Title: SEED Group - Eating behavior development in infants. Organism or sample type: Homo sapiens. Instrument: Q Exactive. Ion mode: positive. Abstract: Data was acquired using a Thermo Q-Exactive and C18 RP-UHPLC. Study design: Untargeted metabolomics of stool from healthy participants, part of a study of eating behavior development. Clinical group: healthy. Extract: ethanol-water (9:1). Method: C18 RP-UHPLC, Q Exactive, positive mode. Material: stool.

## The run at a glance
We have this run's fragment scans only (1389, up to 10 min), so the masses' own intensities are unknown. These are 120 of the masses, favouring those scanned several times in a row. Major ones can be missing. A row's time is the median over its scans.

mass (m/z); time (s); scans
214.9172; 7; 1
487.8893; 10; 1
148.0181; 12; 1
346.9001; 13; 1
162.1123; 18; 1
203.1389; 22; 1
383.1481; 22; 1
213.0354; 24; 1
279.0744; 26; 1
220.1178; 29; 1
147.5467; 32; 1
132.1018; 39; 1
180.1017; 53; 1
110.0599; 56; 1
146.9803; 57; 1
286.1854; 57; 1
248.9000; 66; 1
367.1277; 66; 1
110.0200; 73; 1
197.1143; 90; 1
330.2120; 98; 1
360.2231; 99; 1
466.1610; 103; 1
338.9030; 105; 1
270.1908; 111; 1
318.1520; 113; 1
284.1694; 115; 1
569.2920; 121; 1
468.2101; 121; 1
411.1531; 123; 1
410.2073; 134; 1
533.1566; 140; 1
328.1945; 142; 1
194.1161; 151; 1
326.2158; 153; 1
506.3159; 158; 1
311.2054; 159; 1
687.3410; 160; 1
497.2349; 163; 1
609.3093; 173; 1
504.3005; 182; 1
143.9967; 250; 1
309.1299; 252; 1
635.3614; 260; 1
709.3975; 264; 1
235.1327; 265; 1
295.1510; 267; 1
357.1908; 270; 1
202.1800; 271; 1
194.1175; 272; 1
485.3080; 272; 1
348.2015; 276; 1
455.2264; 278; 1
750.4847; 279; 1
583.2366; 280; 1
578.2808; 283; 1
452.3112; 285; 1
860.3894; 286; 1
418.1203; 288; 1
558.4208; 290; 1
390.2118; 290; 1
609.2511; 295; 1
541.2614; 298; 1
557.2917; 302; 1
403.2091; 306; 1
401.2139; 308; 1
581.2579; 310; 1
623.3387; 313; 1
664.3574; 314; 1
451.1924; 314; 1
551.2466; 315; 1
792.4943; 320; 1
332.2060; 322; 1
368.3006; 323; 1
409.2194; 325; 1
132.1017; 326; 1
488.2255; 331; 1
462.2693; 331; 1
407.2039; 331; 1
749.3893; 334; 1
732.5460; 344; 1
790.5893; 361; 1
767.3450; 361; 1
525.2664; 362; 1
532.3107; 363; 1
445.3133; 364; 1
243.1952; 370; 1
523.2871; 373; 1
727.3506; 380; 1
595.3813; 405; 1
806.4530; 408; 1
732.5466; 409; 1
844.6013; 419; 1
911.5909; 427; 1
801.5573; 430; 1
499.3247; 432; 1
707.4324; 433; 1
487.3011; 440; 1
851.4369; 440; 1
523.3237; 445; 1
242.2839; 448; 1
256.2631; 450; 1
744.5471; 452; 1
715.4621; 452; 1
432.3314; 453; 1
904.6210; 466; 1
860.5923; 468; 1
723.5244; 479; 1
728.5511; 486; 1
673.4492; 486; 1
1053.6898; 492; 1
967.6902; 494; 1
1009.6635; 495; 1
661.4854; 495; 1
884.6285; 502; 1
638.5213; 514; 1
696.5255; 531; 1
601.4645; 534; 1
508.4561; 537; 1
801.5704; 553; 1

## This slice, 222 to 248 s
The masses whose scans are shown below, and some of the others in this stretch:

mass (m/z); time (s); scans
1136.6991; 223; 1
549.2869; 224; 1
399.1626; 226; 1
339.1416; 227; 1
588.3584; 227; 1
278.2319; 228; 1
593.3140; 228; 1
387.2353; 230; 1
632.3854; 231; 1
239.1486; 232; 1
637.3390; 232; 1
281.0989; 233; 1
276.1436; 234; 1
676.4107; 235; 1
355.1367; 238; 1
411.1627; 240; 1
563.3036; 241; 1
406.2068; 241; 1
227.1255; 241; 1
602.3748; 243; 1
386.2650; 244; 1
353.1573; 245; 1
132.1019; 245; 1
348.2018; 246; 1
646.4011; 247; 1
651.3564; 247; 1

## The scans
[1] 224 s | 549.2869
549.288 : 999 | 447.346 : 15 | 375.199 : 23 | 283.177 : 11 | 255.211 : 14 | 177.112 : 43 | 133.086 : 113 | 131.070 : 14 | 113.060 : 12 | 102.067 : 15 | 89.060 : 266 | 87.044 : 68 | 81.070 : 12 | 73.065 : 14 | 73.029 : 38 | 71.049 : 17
Ion C24H46NaO12+, likely [M+Na]+ of C24H46O12; structure open. This ion alone may not settle the call. (p = 0.80).
Peak assignments:
m/z 549.288 precursor
m/z 375.199 C16H32NaO8+
m/z 255.211 C19H27+
m/z 131.070 C6H11O3+
m/z 113.060 C6H9O2+
m/z 89.060 C4H9O2+
m/z 87.044 C4H7O2+
m/z 81.070 C6H9+
m/z 73.065 C4H9O+
m/z 73.029 C3H5O2+
m/z 71.049 C4H7O+

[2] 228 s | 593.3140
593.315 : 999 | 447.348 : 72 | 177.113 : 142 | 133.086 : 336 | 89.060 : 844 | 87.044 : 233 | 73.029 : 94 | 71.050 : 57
Ion C26H50NaO13+, likely [M+Na]+ of C26H50O13; structure open. This ion alone may not settle the call. (p = 0.92).
Peak assignments:
m/z 593.315 precursor
m/z 89.060 C4H9O2+
m/z 87.044 C4H7O2+
m/z 73.029 C3H5O2+
m/z 71.050 C4H7O+

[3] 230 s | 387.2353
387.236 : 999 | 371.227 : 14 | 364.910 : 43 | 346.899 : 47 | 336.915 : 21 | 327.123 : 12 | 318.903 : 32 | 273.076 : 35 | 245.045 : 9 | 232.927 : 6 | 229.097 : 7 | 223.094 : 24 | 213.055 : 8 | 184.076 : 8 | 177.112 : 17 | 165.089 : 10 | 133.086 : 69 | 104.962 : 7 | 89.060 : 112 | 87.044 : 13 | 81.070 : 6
Ion formula C18H36NaO7+; adduct and structure open. This ion alone may not settle the call.

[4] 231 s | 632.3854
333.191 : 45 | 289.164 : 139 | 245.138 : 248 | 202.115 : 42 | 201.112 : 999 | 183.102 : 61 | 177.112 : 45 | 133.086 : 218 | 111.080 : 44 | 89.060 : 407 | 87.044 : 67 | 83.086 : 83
Ion C28H58NO14+, likely [M+NH4]+ of C28H54O14; structure open. (p = 0.99).
Peak assignments:
m/z 333.191 C16H29O7+
m/z 289.164 C14H25O6+
m/z 245.138 C12H21O5+
m/z 201.112 C10H17O4+
m/z 183.102 C10H15O3+
m/z 111.080 C7H11O+
m/z 89.060 C4H9O2+
m/z 87.044 C4H7O2+
m/z 83.086 C6H11+
Structure candidates for C28H54O14 [M+NH4]+, most likely first:
O=C(CCCCCCC(=O)OCCOCCOCCOCCOCCO)OCCOCCOCCOCCOCCO (in silico) 0.13
O=C(O)CCCCCCC(=O)OCCOCCOCCOCCOCCOCCOCCOCCOCCOCCO (in silico) 0.06
other 0.81

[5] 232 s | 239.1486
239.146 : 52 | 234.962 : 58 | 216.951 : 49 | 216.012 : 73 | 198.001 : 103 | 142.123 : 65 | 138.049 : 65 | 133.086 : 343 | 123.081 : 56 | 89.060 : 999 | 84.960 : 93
Likely pentaethylene glycol, OCCOCCOCCOCCOCCO (C10H22O6, [M+H]+). (p = 0.86). Likely class: Organooxygen compounds.
Peak assignments:
m/z 123.081 C8H11O+
m/z 89.060 C4H9O2+
Structure candidates for C10H22O6 [M+H]+, most likely first:
pentaethylene glycol, OCCOCCOCCOCCOCCO 0.86
other 0.14

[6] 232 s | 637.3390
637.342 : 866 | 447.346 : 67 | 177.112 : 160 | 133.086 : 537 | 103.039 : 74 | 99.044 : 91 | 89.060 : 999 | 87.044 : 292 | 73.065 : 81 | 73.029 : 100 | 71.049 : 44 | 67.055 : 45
Appears at about the same time as scan 4, and together they fit one molecule, C28H54O14, as [M+NH4]+ there and [M+Na]+ here. The ion is then C28H54NaO14+.
Peak assignments:
m/z 637.342 precursor
m/z 447.346 C26H48NaO4+
m/z 103.039 C4H7O3+
m/z 99.044 C5H7O2+
m/z 89.060 C4H9O2+
m/z 87.044 C4H7O2+
m/z 73.065 C4H9O+
m/z 73.029 C3H5O2+
m/z 71.049 C4H7O+
m/z 67.055 C5H7+

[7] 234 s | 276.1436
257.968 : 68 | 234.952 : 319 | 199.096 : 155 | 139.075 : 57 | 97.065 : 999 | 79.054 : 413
Ion C12H22NO6+, likely [M+NH4]+ of C12H18O6; structure open. (p = 0.99). Likely class: Carboxylic acids and derivatives.
Peak assignments:
m/z 199.096 C10H15O4+ loss of C2H7NO2
m/z 139.075 C8H11O2+
m/z 97.065 C6H9O+
m/z 79.054 C6H7+
Structure candidates for C12H18O6 [M+NH4]+, most likely first:
(3,4-diacetyloxycyclohexyl) acetate, CC(=O)OC1CCC(OC(C)=O)C(OC(C)=O)C1 0.06
(2,3-diacetyloxycyclohexyl) acetate, CC(=O)OC1CCCC(OC(C)=O)C1OC(C)=O 0.05
[(2R,3S)-2,3-diacetyloxyhex-5-enyl] acetate, C=CCC(OC(C)=O)C(COC(C)=O)OC(C)=O 0.04
2,2-bis(acetyloxymethyl)but-3-enyl acetate, C=CC(COC(C)=O)(COC(C)=O)COC(C)=O 0.03
2,3-bis(acetyloxymethyl)but-3-enyl acetate, C=C(COC(C)=O)C(COC(C)=O)COC(C)=O 0.03
other 0.79

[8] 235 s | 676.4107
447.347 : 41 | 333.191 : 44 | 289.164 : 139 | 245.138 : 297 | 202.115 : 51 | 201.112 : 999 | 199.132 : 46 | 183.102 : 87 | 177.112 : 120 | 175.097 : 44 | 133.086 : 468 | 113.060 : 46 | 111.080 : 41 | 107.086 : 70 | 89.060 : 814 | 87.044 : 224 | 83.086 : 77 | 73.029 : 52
Ion C30H62NO15+, likely [M+NH4]+ of C30H58O15; structure open. (p = 0.90).
Peak assignments:
m/z 447.347 C28H47O4+
m/z 333.191 C16H29O7+
m/z 289.164 C14H25O6+
m/z 245.138 C12H21O5+
m/z 201.112 C10H17O4+
m/z 199.132 C11H19O3+
m/z 183.102 C10H15O3+
m/z 175.097 C8H15O4+
m/z 113.060 C6H9O2+
m/z 111.080 C7H11O+
m/z 107.086 C8H11+
m/z 89.060 C4H9O2+
m/z 87.044 C4H7O2+
m/z 83.086 C6H11+
m/z 73.029 C3H5O2+
Structure candidates for C30H58O15 [M+NH4]+, most likely first:
O=C(O)CCCCCCC(=O)OCCOCCOCCOCCOCCOCCOCCOCCOCCOCCOCCO (in silico) 0.07
O=C(CCCCCCC(=O)OCCOCCOCCOCCOCCOCCO)OCCOCCOCCOCCOCCO (in silico) 0.04
other 0.89

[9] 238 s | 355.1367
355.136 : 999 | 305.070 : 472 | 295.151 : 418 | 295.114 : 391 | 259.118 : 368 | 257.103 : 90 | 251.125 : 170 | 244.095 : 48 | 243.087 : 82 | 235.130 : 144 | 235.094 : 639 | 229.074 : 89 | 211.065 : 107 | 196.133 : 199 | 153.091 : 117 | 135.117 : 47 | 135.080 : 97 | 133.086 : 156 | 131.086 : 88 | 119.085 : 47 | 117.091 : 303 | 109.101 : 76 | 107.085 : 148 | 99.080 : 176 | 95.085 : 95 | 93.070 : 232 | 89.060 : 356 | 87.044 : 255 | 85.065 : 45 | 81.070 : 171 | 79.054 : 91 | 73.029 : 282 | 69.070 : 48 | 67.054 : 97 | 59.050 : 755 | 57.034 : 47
Ion C15H24NaO8+, likely [M+Na]+ of C15H24O8; structure open. (p = 0.92).
Peak assignments:
m/z 355.136 precursor
m/z 295.114 C13H20NaO6+ loss of C2H4O2
m/z 259.118 C12H19O6+ loss of C3H5NaO2
m/z 251.125 C12H20NaO4+
m/z 243.087 C11H15O6+
m/z 235.130 C12H20NaO3+
m/z 235.094 C11H16NaO4+
m/z 153.091 C9H13O2+
m/z 135.117 C10H15+
m/z 135.080 C9H11O+
m/z 131.086 C10H11+
m/z 119.085 C9H11+
m/z 117.091 C6H13O2+
m/z 109.101 C8H13+
m/z 107.085 C8H11+
m/z 99.080 C6H11O+
m/z 95.085 C7H11+
m/z 93.070 C7H9+
m/z 89.060 C4H9O2+
m/z 87.044 C4H7O2+
m/z 85.065 C5H9O+
m/z 81.070 C6H9+
m/z 79.054 C6H7+
m/z 73.029 C3H5O2+
m/z 69.070 C5H9+
m/z 67.054 C5H7+
m/z 59.050 C3H7O+
m/z 57.034 C3H5O+

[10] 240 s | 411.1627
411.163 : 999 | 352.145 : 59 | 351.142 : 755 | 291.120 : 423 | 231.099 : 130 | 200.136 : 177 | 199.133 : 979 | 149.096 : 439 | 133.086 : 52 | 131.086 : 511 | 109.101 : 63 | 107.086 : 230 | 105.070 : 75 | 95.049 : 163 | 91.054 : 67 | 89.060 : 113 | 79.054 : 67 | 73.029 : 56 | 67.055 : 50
Ion C18H28NaO9+, likely [M+Na]+ of C18H28O9; structure open. (p = 0.97).
Peak assignments:
m/z 411.163 precursor
m/z 351.142 C16H24NaO7+ loss of C2H4O2
m/z 291.120 C14H20NaO5+
m/z 231.099 C12H16NaO3+
m/z 199.133 C11H19O3+
m/z 149.096 C10H13O+
m/z 131.086 C10H11+
m/z 109.101 C8H13+
m/z 107.086 C8H11+
m/z 105.070 C8H9+
m/z 95.049 C6H7O+
m/z 91.054 C7H7+
m/z 89.060 C4H9O2+
m/z 79.054 C6H7+
m/z 73.029 C3H5O2+
m/z 67.055 C5H7+
Structure candidates for C18H28O9 [M+Na]+, most likely first:
CC(=O)OCC(OC(C)=O)C1(C)CCC(C(C)(COC(C)=O)OC(C)=O)O1 0.09
CC(=O)OCC(C)C(OC(C)=O)C1OC(OC(C)=O)CC(OC(C)=O)C1C 0.03
other 0.88

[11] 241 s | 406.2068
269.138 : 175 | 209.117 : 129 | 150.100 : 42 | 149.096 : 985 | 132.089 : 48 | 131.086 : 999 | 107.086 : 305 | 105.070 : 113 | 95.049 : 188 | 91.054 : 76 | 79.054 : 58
Comes out with scan 10, and the two masses fit one molecule, C18H28O9, as [M+Na]+ there and [M+NH4]+ here. So this ion is probably C18H32NO9+.
Peak assignments:
m/z 269.138 C14H21O5+
m/z 209.117 C12H17O3+
m/z 149.096 C10H13O+
m/z 131.086 C10H11+
m/z 107.086 C8H11+
m/z 105.070 C8H9+
m/z 95.049 C6H7O+
m/z 91.054 C7H7+
m/z 79.054 C6H7+
Structure candidates for C18H28O9 [M+NH4]+, most likely first:
CC(=O)OCC(OC(C)=O)C1(C)CCC(C(C)(COC(C)=O)OC(C)=O)O1 0.11
other 0.89

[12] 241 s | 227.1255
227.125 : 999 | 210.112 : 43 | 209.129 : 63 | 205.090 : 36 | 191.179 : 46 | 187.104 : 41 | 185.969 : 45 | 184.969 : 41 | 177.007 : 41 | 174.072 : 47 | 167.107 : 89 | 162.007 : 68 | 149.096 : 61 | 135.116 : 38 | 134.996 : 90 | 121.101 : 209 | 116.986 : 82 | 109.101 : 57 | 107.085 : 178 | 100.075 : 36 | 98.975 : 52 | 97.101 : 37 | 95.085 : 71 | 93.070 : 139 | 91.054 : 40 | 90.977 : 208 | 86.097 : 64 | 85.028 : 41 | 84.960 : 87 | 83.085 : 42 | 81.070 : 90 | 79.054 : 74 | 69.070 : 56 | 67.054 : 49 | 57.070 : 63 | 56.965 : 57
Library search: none. No formula scored well. Small ions: 135.116 C10H15+, 97.101 C7H13+, 86.097 C5H12N+, 83.085 C6H11+, 69.070 C5H9+, 57.070 C4H9+. Commonly read as 86.097 (leucine or isoleucine immonium), though other structures fit.

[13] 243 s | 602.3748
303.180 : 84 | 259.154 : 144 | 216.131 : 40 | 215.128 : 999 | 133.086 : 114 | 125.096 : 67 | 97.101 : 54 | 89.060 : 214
Ion C27H56NO13+, likely [M+NH4]+ of C27H52O13; structure open. (p = 0.98).
Peak assignments:
m/z 303.180 C15H27O6+
m/z 259.154 C13H23O5+
m/z 215.128 C11H19O4+
m/z 125.096 C8H13O+
m/z 97.101 C7H13+
m/z 89.060 C4H9O2+
Structure candidates for C27H52O13 [M+NH4]+, most likely first:
O=C(O)CCCCCCCC(=O)OCCOCCOCCOCCOCCOCCOCCOCCOCCO (in silico) 0.15
O=C(CCCCCCCC(=O)OCCOCCOCCOCCOCCO)OCCOCCOCCOCCO (in silico) 0.07
other 0.78

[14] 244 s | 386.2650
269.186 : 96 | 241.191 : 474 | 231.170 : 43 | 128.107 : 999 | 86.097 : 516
Ion C19H36N3O5+, likely [M+H]+ of C19H35N3O5; structure open. (p = 0.75). Likely class: Carboxylic acids and derivatives.
Peak assignments:
m/z 269.186 C14H25N2O3+
m/z 241.191 C13H25N2O2+
m/z 231.170 C11H23N2O3+
m/z 128.107 C7H14NO+
m/z 86.097 C5H12N+

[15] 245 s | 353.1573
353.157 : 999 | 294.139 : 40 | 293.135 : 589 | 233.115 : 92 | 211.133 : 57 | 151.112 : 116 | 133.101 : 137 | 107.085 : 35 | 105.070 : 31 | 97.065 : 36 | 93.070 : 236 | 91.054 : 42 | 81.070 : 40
Ion C16H26NaO7+, likely [M+Na]+ of C16H26O7; structure open. (p = 0.95).
Peak assignments:
m/z 353.157 precursor
m/z 293.135 C14H22NaO5+ loss of C2H4O2
m/z 233.115 C12H18NaO3+
m/z 211.133 C12H19O3+
m/z 151.112 C10H15O+
m/z 107.085 C8H11+
m/z 105.070 C8H9+
m/z 97.065 C6H9O+
m/z 93.070 C7H9+
m/z 91.054 C7H7+
m/z 81.070 C6H9+

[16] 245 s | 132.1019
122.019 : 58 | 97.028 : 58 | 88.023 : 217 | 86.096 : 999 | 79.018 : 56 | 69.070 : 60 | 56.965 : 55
Tentatively Leucine, CC(C)CC(N)C(=O)O or a related isomer (C6H13NO2, [M+H]+). (p = 0.50).
Peak assignments:
m/z 86.096 C5H12N+ loss of CH2O2
m/z 69.070 C5H9+ loss of CH5NO2

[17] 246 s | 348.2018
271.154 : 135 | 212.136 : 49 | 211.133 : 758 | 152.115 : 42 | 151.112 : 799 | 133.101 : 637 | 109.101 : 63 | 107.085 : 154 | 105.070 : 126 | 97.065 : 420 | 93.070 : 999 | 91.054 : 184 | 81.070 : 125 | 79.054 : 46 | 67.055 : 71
Appears at about the same time as scan 15, and the two masses fit one molecule, C16H26O7, as [M+Na]+ there and [M+NH4]+ here. That would make the ion C16H30NO7+.
Peak assignments:
m/z 271.154 C14H23O5+ loss of C2H7NO2
m/z 211.133 C12H19O3+
m/z 151.112 C10H15O+
m/z 109.101 C8H13+
m/z 107.085 C8H11+
m/z 105.070 C8H9+
m/z 97.065 C6H9O+
m/z 93.070 C7H9+
m/z 91.054 C7H7+
m/z 81.070 C6H9+
m/z 79.054 C6H7+
m/z 67.055 C5H7+

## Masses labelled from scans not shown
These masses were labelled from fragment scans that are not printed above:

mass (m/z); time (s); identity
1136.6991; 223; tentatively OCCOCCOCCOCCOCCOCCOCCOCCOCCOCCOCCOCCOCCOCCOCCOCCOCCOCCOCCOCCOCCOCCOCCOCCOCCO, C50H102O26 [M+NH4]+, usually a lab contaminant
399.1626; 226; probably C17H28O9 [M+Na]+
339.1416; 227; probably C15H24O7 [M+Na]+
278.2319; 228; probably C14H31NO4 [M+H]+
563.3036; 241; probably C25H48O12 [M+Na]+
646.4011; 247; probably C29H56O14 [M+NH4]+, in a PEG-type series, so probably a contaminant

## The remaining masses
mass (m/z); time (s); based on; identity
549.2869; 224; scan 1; probably C24H46O12 [M+Na]+
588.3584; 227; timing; probably [M+NH4]+ of the molecule that gives 593.3140 (C26H50O13)
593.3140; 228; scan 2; probably C26H50O13 [M+Na]+
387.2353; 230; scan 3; probably C18H36NaO7+
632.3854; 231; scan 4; probably C28H54O14 [M+NH4]+
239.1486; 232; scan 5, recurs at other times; likely pentaethylene glycol, C10H22O6 [M+H]+, usually a lab contaminant (perhaps background, or a peak's tail)
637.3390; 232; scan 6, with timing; probably [M+Na]+ of the molecule that gives 632.3854 (C28H54O14)
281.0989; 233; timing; probably [M+Na]+ of the molecule that gives 276.1436 (C12H18O6)
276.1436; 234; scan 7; probably C12H18O6 [M+NH4]+
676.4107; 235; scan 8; probably C30H58O15 [M+NH4]+
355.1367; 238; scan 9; probably C15H24O8 [M+Na]+
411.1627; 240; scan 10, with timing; probably [M+Na]+ of the molecule that gives 406.2068 (C18H28O9)
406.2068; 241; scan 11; probably C18H28O9 [M+NH4]+
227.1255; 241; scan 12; unknown
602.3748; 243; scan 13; probably C27H52O13 [M+NH4]+, in a PEG-type series, so probably a contaminant
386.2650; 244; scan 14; probably C19H35N3O5 [M+H]+
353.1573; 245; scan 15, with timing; probably [M+Na]+ of the molecule that gives 348.2018 (C16H26O7)
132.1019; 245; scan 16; tentatively Leucine or an isomer, C6H13NO2 [M+H]+
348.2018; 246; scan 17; probably C16H26O7 [M+NH4]+
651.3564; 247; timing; probably [M+Na]+ of the molecule that gives 646.4011 (C29H56O14), in a PEG-type series, so probably a contaminant

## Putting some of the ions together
- At 228 s, 2 masses probably come from one molecule, C26H50O13: 593.3140 [M+Na]+ and 588.3584 [M+NH4]+.
- At 231 s, 2 masses probably come from one molecule, C28H54O14: 632.3854 [M+NH4]+ and 637.3390 [M+Na]+.
- At 234 s, 2 masses probably come from one molecule, C12H18O6: 276.1436 [M+NH4]+ and 281.0989 [M+Na]+.
- At 241 s, 2 masses probably come from one molecule, C18H28O9: 406.2068 [M+NH4]+ and 411.1627 [M+Na]+.
- At 246 s, 2 masses probably come from one molecule, C16H26O7: 348.2018 [M+NH4]+ and 353.1573 [M+Na]+.
- At 247 s, 2 masses probably come from one molecule, C29H56O14, in a PEG-type series, so probably a contaminant: 646.4011 [M+NH4]+ and 651.3564 [M+Na]+.